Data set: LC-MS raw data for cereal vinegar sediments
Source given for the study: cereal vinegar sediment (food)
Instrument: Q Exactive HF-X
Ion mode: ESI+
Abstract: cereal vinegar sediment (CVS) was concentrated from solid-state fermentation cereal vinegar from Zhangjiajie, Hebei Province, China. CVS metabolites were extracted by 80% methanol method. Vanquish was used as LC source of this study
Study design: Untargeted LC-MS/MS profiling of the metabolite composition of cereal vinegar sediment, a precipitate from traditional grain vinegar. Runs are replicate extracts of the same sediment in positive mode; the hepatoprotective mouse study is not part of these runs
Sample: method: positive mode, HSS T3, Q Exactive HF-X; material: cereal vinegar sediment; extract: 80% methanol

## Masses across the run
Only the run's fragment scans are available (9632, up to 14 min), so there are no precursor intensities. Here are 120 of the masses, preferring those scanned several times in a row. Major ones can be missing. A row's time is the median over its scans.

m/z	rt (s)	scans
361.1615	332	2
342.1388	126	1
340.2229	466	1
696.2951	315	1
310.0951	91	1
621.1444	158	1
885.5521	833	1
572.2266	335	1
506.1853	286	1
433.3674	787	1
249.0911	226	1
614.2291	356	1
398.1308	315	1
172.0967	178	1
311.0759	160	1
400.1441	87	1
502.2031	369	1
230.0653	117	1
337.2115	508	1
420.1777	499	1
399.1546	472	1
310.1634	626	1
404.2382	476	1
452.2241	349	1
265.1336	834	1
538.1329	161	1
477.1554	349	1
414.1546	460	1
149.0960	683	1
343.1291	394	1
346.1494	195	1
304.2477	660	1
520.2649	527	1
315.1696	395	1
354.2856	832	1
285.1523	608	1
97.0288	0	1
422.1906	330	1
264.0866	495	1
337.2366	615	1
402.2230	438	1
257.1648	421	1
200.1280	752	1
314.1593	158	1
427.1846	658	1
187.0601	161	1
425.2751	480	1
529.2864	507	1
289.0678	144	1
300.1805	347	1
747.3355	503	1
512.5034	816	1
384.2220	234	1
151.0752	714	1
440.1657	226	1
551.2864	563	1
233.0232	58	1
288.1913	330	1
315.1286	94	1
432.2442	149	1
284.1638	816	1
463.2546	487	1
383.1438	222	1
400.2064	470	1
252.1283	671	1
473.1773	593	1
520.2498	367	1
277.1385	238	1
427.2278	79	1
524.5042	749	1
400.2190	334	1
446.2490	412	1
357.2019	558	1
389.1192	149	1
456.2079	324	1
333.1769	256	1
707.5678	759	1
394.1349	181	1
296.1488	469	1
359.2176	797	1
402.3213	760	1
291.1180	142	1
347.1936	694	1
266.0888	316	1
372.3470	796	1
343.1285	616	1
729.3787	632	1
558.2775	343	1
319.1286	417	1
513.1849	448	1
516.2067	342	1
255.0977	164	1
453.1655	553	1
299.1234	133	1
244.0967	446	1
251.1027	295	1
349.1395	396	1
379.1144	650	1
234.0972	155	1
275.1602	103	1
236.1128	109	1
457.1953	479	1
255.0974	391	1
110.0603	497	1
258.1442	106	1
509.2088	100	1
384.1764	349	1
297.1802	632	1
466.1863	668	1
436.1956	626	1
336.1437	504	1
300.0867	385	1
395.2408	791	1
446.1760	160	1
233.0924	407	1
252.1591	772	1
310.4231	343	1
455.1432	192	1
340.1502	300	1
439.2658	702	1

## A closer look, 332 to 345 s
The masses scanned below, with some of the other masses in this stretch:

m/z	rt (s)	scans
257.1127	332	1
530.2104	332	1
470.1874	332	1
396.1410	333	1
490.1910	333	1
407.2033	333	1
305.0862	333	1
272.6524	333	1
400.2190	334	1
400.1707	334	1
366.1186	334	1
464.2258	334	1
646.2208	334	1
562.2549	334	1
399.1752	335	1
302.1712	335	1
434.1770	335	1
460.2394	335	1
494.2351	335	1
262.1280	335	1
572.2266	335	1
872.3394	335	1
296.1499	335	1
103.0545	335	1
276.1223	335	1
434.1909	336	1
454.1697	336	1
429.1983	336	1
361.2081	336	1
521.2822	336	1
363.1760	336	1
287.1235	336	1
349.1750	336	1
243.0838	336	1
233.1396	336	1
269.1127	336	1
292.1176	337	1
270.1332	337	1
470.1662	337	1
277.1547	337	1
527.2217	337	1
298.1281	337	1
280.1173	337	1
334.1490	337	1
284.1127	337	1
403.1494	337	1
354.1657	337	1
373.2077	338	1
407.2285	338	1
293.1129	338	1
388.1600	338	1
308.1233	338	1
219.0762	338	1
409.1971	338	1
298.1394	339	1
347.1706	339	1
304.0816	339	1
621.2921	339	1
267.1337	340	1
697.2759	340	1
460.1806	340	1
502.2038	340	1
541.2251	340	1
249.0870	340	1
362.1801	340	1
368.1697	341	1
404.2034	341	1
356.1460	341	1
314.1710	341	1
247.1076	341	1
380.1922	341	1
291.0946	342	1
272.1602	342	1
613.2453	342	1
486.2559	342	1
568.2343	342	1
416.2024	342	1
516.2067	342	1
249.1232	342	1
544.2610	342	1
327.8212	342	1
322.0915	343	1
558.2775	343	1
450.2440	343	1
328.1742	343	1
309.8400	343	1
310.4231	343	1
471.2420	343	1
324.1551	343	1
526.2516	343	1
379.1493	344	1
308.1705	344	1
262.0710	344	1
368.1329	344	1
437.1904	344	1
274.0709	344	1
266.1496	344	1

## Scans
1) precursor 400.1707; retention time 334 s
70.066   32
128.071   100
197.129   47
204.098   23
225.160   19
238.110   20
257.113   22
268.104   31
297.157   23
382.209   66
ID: Low-mass fragments fit 128.071 C6H10NO2+, 70.066 C4H8N+. Formula: undetermined. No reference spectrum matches.

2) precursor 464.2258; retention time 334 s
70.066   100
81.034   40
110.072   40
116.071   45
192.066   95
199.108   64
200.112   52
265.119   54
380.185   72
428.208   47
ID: Precursor loses 2 H2O to 428.208. Low-mass fragments fit 116.071 C5H10NO2+, 110.072 C5H8N3+, 81.034 C5H5O+, 70.066 C4H8N+. Formula: undetermined. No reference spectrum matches.

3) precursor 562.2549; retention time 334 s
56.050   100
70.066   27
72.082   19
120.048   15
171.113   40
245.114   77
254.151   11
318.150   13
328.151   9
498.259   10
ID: Ion C23H40N5O9S+, likely [M+H]+ of C23H39N5O9S; structure open.
Peaks:
- 498.259 C22H36N5O8+ (loss of CH4OS)
- 254.151 C12H20N3O3+
- 245.114 C10H17N2O5+
- 171.113 C8H15N2O2+
- 120.048 C4H10NOS+
- 72.082 C4H10N+
- 70.066 C4H8N+
- 56.050 C3H6N+

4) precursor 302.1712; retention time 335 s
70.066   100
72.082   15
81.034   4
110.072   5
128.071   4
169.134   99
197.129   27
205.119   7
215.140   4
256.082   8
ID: Ion C13H24N3O5+, likely [M+H]+ of C13H23N3O5; structure open. Class: Polypeptides.
Structure candidates for C13H23N3O5 [M+H]+, most likely first:
- 0.50 Pro-Val-Ser, CC(C)C(NC(=O)C1CCCN1)C(=O)NC(CO)C(=O)O
- 0.50 none of these
Peaks:
- 215.140 C10H19N2O3+ (loss of C3H5NO2)
- 205.119 C8H17N2O4+ (loss of C5H7NO)
- 197.129 C10H17N2O2+
- 169.134 C9H17N2O+
- 110.072 C5H8N3+
- 72.082 C4H10N+
- 70.066 C4H8N+

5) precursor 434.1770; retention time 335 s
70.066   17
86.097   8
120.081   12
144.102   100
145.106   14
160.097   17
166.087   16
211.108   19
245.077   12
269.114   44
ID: Low-mass fragments fit 160.097 C7H14NO3+, 144.102 C7H14NO2+, 120.081 C8H10N+, 86.097 C5H12N+, 70.066 C4H8N+. Ranked ion formulas (unconfirmed): C17H28N3O10+, score 0.37. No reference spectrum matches.

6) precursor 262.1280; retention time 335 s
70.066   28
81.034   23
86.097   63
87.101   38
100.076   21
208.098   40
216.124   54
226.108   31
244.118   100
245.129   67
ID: Ion C11H20NO6+, likely [M+H]+ of C11H19NO6; structure open.
Peaks:
- 244.118 C11H18NO5+ (loss of H2O)
- 226.108 C11H16NO4+ (loss of 2 H2O)
- 216.124 C10H18NO4+ (loss of CH2O2)
- 208.098 C11H14NO3+ (loss of 3 H2O)
- 100.076 C5H10NO+
- 86.097 C5H12N+
- 81.034 C5H5O+
- 70.066 C4H8N+

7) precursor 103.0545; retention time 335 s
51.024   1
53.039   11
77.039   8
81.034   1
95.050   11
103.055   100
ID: The ion is C8H7+.
Peaks:
- 103.055 precursor
- 77.039 C6H5+ (loss of C2H2)
- 53.039 C4H5+ (loss of C4H2)
- 51.024 C4H3+ (loss of C4H4)

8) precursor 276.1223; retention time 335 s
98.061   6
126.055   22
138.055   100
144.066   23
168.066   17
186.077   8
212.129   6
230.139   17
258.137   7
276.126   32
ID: C15H18NO4+ fits the precursor's mass; [M+H]+ of C15H17NO4. Structure not assigned.
Peaks:
- 276.126 precursor
- 186.077 C8H12NO4+ (loss of C7H6)
- 168.066 C8H10NO3+
- 144.066 C6H10NO3+
- 138.055 C7H8NO2+
- 126.055 C6H8NO2+
- 98.061 C5H8NO+

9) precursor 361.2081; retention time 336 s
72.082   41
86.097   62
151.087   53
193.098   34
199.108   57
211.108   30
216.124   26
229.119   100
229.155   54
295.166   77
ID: Ion formula probably C15H29N4O6+. This ion alone may not settle the call.
Peaks:
- 229.155 C11H21N2O3+
- 229.119 C10H17N2O4+
- 216.124 C10H18NO4+
- 211.108 C10H15N2O3+
- 199.108 C9H15N2O3+
- 193.098 C10H13N2O2+
- 151.087 C8H11N2O+
- 86.097 C5H12N+
- 72.082 C4H10N+

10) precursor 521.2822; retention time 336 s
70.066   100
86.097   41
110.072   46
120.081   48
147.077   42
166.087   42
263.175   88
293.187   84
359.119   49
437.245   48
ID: Low-mass fragments fit 147.077 C5H11N2O3+, 120.081 C8H10N+, 110.072 C5H8N3+, 86.097 C5H12N+, 70.066 C4H8N+. Formula: undetermined. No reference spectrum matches.

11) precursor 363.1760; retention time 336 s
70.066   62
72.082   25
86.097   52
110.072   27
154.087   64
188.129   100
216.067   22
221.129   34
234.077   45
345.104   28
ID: Formula only (level 4): ion C15H27N2O8+; adduct uncertain.
Peaks:
- 234.077 C12H12NO4+
- 221.129 C12H17N2O2+
- 216.067 C12H10NO3+
- 188.129 C9H18NO3+
- 154.087 C8H12NO2+
- 86.097 C5H12N+
- 72.082 C4H10N+
- 70.066 C4H8N+

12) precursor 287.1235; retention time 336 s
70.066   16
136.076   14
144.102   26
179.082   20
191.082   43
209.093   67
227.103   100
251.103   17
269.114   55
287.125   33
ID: The ion is C12H19N2O6+.
Peaks:
- 287.125 precursor
- 269.114 C12H17N2O5+ (loss of H2O)
- 251.103 C12H15N2O4+ (loss of 2 H2O)
- 227.103 C10H15N2O4+ (loss of C2H4O2)
- 209.093 C10H13N2O3+ (loss of C2H6O3)
- 191.082 C10H11N2O2+
- 179.082 C9H11N2O2+
- 144.102 C7H14NO2+
- 136.076 C8H10NO+
- 70.066 C4H8N+

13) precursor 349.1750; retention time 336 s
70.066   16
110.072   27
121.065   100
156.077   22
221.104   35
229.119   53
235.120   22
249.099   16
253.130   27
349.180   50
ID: Low-mass fragments fit 156.077 C6H10N3O2+, 121.065 C8H9O+, 110.072 C5H8N3+, 70.066 C4H8N+. Formula: undetermined. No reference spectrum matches.

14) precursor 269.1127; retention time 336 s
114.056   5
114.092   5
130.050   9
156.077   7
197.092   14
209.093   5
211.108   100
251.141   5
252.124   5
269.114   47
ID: The ion is C12H17N2O5+.
Peaks:
- 269.114 precursor
- 211.108 C10H15N2O3+ (loss of C2H2O2)
- 209.093 C10H13N2O3+ (loss of C2H4O2)
- 197.092 C9H13N2O3+ (loss of C3H4O2)
- 130.050 C5H8NO3+
- 114.092 C6H12NO+
- 114.056 C5H8NO2+

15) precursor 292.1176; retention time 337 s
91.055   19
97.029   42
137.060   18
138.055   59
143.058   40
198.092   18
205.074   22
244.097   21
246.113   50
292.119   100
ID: The ion is C15H18NO5+. Possibly formed in the source.
Peaks:
- 292.119 precursor
- 246.113 C14H16NO3+ (loss of CH2O2)
- 244.097 C14H14NO3+ (loss of CH4O2)
- 205.074 C11H11NO3+•
- 198.092 C13H12NO+ (loss of C2H6O4)
- 138.055 C7H8NO2+
- 137.060 C8H9O2+
- 97.029 C5H5O2+
- 91.055 C7H7+

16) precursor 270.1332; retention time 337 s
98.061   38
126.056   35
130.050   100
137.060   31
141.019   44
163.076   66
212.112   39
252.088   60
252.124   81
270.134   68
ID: Ion formula probably C13H20NO5+.
Peaks:
- 270.134 precursor
- 252.124 C13H18NO4+ (loss of H2O)
- 163.076 C10H11O2+
- 141.019 C6H5O4+
- 137.060 C8H9O2+
- 130.050 C5H8NO3+
- 126.056 C6H8NO2+
- 98.061 C5H8NO+

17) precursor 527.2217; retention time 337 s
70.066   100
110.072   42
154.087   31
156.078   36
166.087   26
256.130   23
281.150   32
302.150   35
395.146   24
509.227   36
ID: Low-mass fragments fit 166.087 C9H12NO2+, 156.078 C6H10N3O2+, 154.087 C8H12NO2+, 110.072 C5H8N3+. Formula: undetermined. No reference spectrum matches.

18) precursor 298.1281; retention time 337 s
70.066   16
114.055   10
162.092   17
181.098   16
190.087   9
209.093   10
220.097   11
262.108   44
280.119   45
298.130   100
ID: The ion is C14H20NO6+.
Peaks:
- 298.130 precursor
- 280.119 C14H18NO5+ (loss of H2O)
- 262.108 C14H16NO4+ (loss of 2 H2O)
- 220.097 C12H14NO3+ (loss of C2H6O3)
- 190.087 C11H12NO2+
- 162.092 C10H12NO+
- 114.055 C5H8NO2+
- 70.066 C4H8N+

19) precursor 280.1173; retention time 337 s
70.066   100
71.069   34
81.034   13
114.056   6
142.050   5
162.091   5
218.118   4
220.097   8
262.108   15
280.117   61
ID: Precursor loses H2O to 262.108. Low-mass fragments fit 114.056 C5H8NO2+, 81.034 C5H5O+, 70.066 C4H8N+. Formula: undetermined. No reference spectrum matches.

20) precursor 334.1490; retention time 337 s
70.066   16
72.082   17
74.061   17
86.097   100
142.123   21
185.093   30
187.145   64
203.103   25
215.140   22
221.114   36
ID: Ion formula probably C14H24NO8+. This ion alone may not settle the call.

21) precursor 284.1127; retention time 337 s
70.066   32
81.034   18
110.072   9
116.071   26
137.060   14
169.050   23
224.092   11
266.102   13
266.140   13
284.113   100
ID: Ion C13H18NO6+, likely [M+H]+ of C13H17NO6; structure open.
Peaks:
- 284.113 precursor
- 224.092 C11H14NO4+ (loss of C2H4O2)
- 169.050 C8H9O4+
- 137.060 C8H9O2+
- 116.071 C5H10NO2+
- 81.034 C5H5O+
- 70.066 C4H8N+

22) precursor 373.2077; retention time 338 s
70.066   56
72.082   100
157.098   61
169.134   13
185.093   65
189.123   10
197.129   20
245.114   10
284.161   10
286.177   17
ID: Ion C16H29N4O6+, likely [M+H]+ of C16H28N4O6; structure open. Class: Polypeptides.
Structure candidates for C16H28N4O6 [M+H]+, most likely first:
- 0.18 CC(NC(=O)C(NC(=O)C1CCCN1C(=O)C(N)CO)C(C)C)C(=O)O (in silico)
- 0.82 none of these
Peaks:
- 286.177 C13H24N3O4+ (loss of C3H5NO2)
- 284.161 C13H22N3O4+ (loss of C3H7NO2)
- 245.114 C10H17N2O5+
- 197.129 C10H17N2O2+
- 189.123 C8H17N2O3+
- 185.093 C8H13N2O3+
- 169.134 C9H17N2O+
- 157.098 C7H13N2O2+
- 72.082 C4H10N+
- 70.066 C4H8N+

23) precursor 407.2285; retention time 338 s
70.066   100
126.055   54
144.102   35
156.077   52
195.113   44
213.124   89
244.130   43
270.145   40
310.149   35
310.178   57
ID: Ion C20H31N4O5+, likely [M+H]+ of C20H30N4O5; structure open.
Structure candidates for C20H30N4O5 [M+H]+, most likely first:
- 0.10 O=C(O)C1CCCN1C(=O)C1CCCN1C(=O)C1CCCN1C(=O)C1CCCN1 (in silico)
- 0.90 none of these
Peaks:
- 310.178 C15H24N3O4+ (loss of C5H7NO)
- 270.145 C12H20N3O4+
- 244.130 C10H18N3O4+
- 213.124 C10H17N2O3+
- 195.113 C10H15N2O2+
- 156.077 C6H10N3O2+
- 144.102 C7H14NO2+
- 126.055 C6H8NO2+
- 70.066 C4H8N+

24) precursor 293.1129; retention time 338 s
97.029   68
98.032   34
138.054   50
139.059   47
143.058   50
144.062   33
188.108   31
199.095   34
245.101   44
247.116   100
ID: Low-mass fragments fit 97.029 C5H5O2+. Formula: undetermined. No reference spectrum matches.

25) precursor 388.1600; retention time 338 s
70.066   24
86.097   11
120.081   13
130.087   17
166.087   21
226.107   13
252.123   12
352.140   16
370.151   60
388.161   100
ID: Ion formula probably C17H26NO9+.
Peaks:
- 388.161 precursor
- 370.151 C17H24NO8+ (loss of H2O)
- 352.140 C17H22NO7+ (loss of 2 H2O)
- 252.123 C13H18NO4+
- 166.087 C9H12NO2+
- 130.087 C6H12NO2+
- 120.081 C8H10N+
- 86.097 C5H12N+
- 70.066 C4H8N+

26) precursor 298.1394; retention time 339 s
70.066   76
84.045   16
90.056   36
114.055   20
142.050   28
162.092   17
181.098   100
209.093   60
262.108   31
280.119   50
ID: Low-mass fragments fit 142.050 C6H8NO3+, 114.055 C5H8NO2+, 90.056 C3H8NO2+, 84.045 C4H6NO+, 70.066 C4H8N+. Ranked ion formulas (unconfirmed): C13H20N3O5+, score 0.45. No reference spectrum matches.

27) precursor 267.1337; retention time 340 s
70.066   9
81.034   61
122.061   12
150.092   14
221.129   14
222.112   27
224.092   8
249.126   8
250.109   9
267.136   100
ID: Ion C13H19N2O4+, likely [M+H]+ of C13H18N2O4; structure open.
Peaks:
- 267.136 precursor
- 250.109 C13H16NO4+ (loss of NH3)
- 224.092 C11H14NO4+ (loss of C2H5N)
- 221.129 C12H17N2O2+ (loss of CH2O2)
- 150.092 C9H12NO+
- 122.061 C7H8NO+
- 81.034 C5H5O+
- 70.066 C4H8N+

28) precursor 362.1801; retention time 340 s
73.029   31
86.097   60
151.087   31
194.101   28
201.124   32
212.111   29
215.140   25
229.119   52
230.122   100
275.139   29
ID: Low-mass fragments fit 151.087 C8H11N2O+, 86.097 C5H12N+, 73.029 C3H5O2+. Formula: undetermined. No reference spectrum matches.

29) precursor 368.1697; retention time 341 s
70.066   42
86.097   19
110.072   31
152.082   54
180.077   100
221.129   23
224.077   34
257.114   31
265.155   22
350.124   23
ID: Low-mass fragments fit 152.082 C7H10N3O+, 110.072 C5H8N3+, 86.097 C5H12N+, 70.066 C4H8N+. Formula: undetermined. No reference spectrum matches.

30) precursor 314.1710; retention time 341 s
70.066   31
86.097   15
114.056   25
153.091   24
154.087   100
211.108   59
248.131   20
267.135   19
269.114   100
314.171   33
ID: The ion is C14H24N3O5+.
Peaks:
- 314.171 precursor
- 269.114 C12H17N2O5+ (loss of C2H7N)
- 267.135 C13H19N2O4+ (loss of CH5NO)
- 211.108 C10H15N2O3+
- 154.087 C8H12NO2+
- 153.091 C9H13O2+
- 114.056 C5H8NO2+
- 86.097 C5H12N+
- 70.066 C4H8N+

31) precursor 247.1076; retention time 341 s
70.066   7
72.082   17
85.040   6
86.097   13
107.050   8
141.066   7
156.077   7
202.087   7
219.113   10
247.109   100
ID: The ion is C13H15N2O3+.
Peaks:
- 247.109 precursor
- 219.113 C12H15N2O2+ (loss of CO)
- 202.087 C12H12NO2+ (loss of CH3NO)
- 141.066 C6H9N2O2+
- 107.050 C7H7O+
- 85.040 C3H5N2O+
- 72.082 C4H10N+
- 70.066 C4H8N+

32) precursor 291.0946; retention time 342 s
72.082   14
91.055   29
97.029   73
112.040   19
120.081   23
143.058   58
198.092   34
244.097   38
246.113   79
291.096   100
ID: Ion C12H16N2NaO5+, likely [M+Na]+ of C12H16N2O5; structure open. This ion alone may not settle the call.
Peaks:
- 291.096 precursor
- 143.058 C7H8N2Na+
- 120.081 C8H10N+
- 112.040 C5H6NO2+
- 97.029 C5H5O2+
- 91.055 C7H7+
- 72.082 C4H10N+

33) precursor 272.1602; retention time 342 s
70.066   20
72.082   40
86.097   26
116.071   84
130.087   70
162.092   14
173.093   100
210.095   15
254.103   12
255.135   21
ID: Ion C12H22N3O4+, likely [M+H]+ of C12H21N3O4; structure open.
Peaks:
- 255.135 C12H19N2O4+ (loss of NH3)
- 173.093 C7H13N2O3+ (loss of C5H9NO)
- 162.092 C10H12NO+
- 130.087 C6H12NO2+
- 116.071 C5H10NO2+
- 86.097 C5H12N+
- 72.082 C4H10N+
- 70.066 C4H8N+

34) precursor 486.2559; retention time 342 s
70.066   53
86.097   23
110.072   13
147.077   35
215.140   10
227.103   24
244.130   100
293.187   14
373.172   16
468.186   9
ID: Ion C21H36N5O8+, likely [M+H]+ of C21H35N5O8; structure open.
Peaks:
- 373.172 C15H25N4O7+
- 293.187 C16H25N2O3+
- 244.130 C10H18N3O4+
- 227.103 C10H15N2O4+
- 215.140 C10H19N2O3+
- 147.077 C5H11N2O3+
- 110.072 C5H8N3+
- 86.097 C5H12N+
- 70.066 C4H8N+

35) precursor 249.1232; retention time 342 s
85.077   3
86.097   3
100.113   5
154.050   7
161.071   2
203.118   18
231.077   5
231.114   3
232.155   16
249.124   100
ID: The ion is C13H17N2O3+. Possibly formed in the source.
Peaks:
- 249.124 precursor
- 231.114 C13H15N2O2+ (loss of H2O)
- 203.118 C12H15N2O+ (loss of CH2O2)
- 161.071 C9H9N2O+ (loss of C4H8O2)
- 154.050 C7H8NO3+ (loss of C6H9N)
- 86.097 C5H12N+
- 85.077 C4H9N2+

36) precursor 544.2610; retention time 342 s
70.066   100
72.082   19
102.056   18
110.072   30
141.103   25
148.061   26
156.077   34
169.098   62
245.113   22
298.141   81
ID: Low-mass fragments fit 169.098 C8H13N2O2+, 156.077 C6H10N3O2+, 148.061 C5H10NO4+, 141.103 C7H13N2O+, 110.072 C5H8N3+, 102.056 C4H8NO2+, 72.082 C4H10N+, 70.066 C4H8N+. Formula: undetermined. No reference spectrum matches.

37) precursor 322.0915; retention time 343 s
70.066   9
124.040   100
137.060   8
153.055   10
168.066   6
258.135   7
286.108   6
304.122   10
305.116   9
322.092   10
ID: Ion formula probably C15H16NO7+.
Peaks:
- 322.092 precursor
- 168.066 C8H10NO3+
- 153.055 C8H9O3+
- 137.060 C8H9O2+
- 124.040 C6H6NO2+
- 70.066 C4H8N+

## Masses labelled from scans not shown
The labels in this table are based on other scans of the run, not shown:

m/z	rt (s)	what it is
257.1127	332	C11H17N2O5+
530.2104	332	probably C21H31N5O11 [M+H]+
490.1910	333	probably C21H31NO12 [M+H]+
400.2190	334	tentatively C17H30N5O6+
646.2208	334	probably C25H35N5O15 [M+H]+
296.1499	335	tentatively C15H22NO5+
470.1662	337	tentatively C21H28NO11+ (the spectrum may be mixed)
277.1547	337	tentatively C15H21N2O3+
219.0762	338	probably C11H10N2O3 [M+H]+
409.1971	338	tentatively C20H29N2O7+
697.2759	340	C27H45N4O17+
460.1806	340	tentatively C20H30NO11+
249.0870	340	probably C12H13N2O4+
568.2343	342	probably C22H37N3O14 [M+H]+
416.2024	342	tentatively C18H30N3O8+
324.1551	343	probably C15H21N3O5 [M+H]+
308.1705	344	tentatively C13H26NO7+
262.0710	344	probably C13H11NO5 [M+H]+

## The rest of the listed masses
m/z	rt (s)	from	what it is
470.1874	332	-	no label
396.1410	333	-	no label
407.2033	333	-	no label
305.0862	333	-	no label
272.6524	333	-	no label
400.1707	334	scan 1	no label
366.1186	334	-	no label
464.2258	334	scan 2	no label
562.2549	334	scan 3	probably C23H39N5O9S [M+H]+
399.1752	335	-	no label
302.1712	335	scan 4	probably C13H23N3O5 [M+H]+
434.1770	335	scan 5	no label
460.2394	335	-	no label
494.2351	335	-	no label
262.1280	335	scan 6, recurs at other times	probably C11H19NO6 [M+H]+ (perhaps background, or a peak's tail)
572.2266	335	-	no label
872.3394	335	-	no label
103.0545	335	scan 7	C8H7+
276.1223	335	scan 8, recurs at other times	probably C15H17NO4 [M+H]+ (perhaps background, or a peak's tail)
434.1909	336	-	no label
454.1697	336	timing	probably [M+H-2H2O]+ of the molecule that gives 490.1910 (C21H31NO12)
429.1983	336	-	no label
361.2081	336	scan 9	tentatively C15H29N4O6+
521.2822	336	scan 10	no label
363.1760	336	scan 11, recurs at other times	C15H27N2O8+ (perhaps background, or a peak's tail)
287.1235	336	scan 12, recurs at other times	C12H19N2O6+ (perhaps background, or a peak's tail)
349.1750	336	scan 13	no label
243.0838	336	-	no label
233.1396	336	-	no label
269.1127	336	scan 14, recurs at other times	C12H17N2O5+ (perhaps background, or a peak's tail)
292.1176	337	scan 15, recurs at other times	C15H18NO5+ (perhaps background, or a peak's tail)
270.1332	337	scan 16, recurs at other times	tentatively C13H20NO5+ (perhaps background, or a peak's tail)
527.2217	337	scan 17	no label
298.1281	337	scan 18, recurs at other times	C14H20NO6+ (perhaps background, or a peak's tail)
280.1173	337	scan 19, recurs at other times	no label (perhaps background, or a peak's tail)
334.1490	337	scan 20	tentatively C14H24NO8+
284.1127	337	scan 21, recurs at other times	probably C13H17NO6 [M+H]+ (perhaps background, or a peak's tail)
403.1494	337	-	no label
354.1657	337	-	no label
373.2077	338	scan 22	probably C16H28N4O6 [M+H]+
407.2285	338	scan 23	probably C20H30N4O5 [M+H]+
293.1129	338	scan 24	no label
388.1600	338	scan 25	tentatively C17H26NO9+
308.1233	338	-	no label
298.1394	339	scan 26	no label
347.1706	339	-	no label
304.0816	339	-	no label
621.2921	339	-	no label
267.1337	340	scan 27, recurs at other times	probably C13H18N2O4 [M+H]+ (perhaps background, or a peak's tail)
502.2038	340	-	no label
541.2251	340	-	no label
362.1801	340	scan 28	no label
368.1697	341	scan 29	no label
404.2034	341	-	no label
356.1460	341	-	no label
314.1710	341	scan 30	C14H24N3O5+
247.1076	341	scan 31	C13H15N2O3+
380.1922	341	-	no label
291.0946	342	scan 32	probably C12H16N2O5 [M+Na]+
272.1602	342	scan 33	probably C12H21N3O4 [M+H]+
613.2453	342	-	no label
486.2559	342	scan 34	probably C21H35N5O8 [M+H]+
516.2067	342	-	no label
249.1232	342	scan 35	C13H17N2O3+
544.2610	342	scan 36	no label
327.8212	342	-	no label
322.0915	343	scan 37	tentatively C15H16NO7+
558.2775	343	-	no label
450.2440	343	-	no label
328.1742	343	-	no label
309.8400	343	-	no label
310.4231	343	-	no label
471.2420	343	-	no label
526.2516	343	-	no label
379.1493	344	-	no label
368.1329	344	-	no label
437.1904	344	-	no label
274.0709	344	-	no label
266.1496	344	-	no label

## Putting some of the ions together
- At 333 s, 2 masses probably come from one molecule, C21H31NO12: 490.1910 [M+H]+ and 454.1697 [M+H-2H2O]+.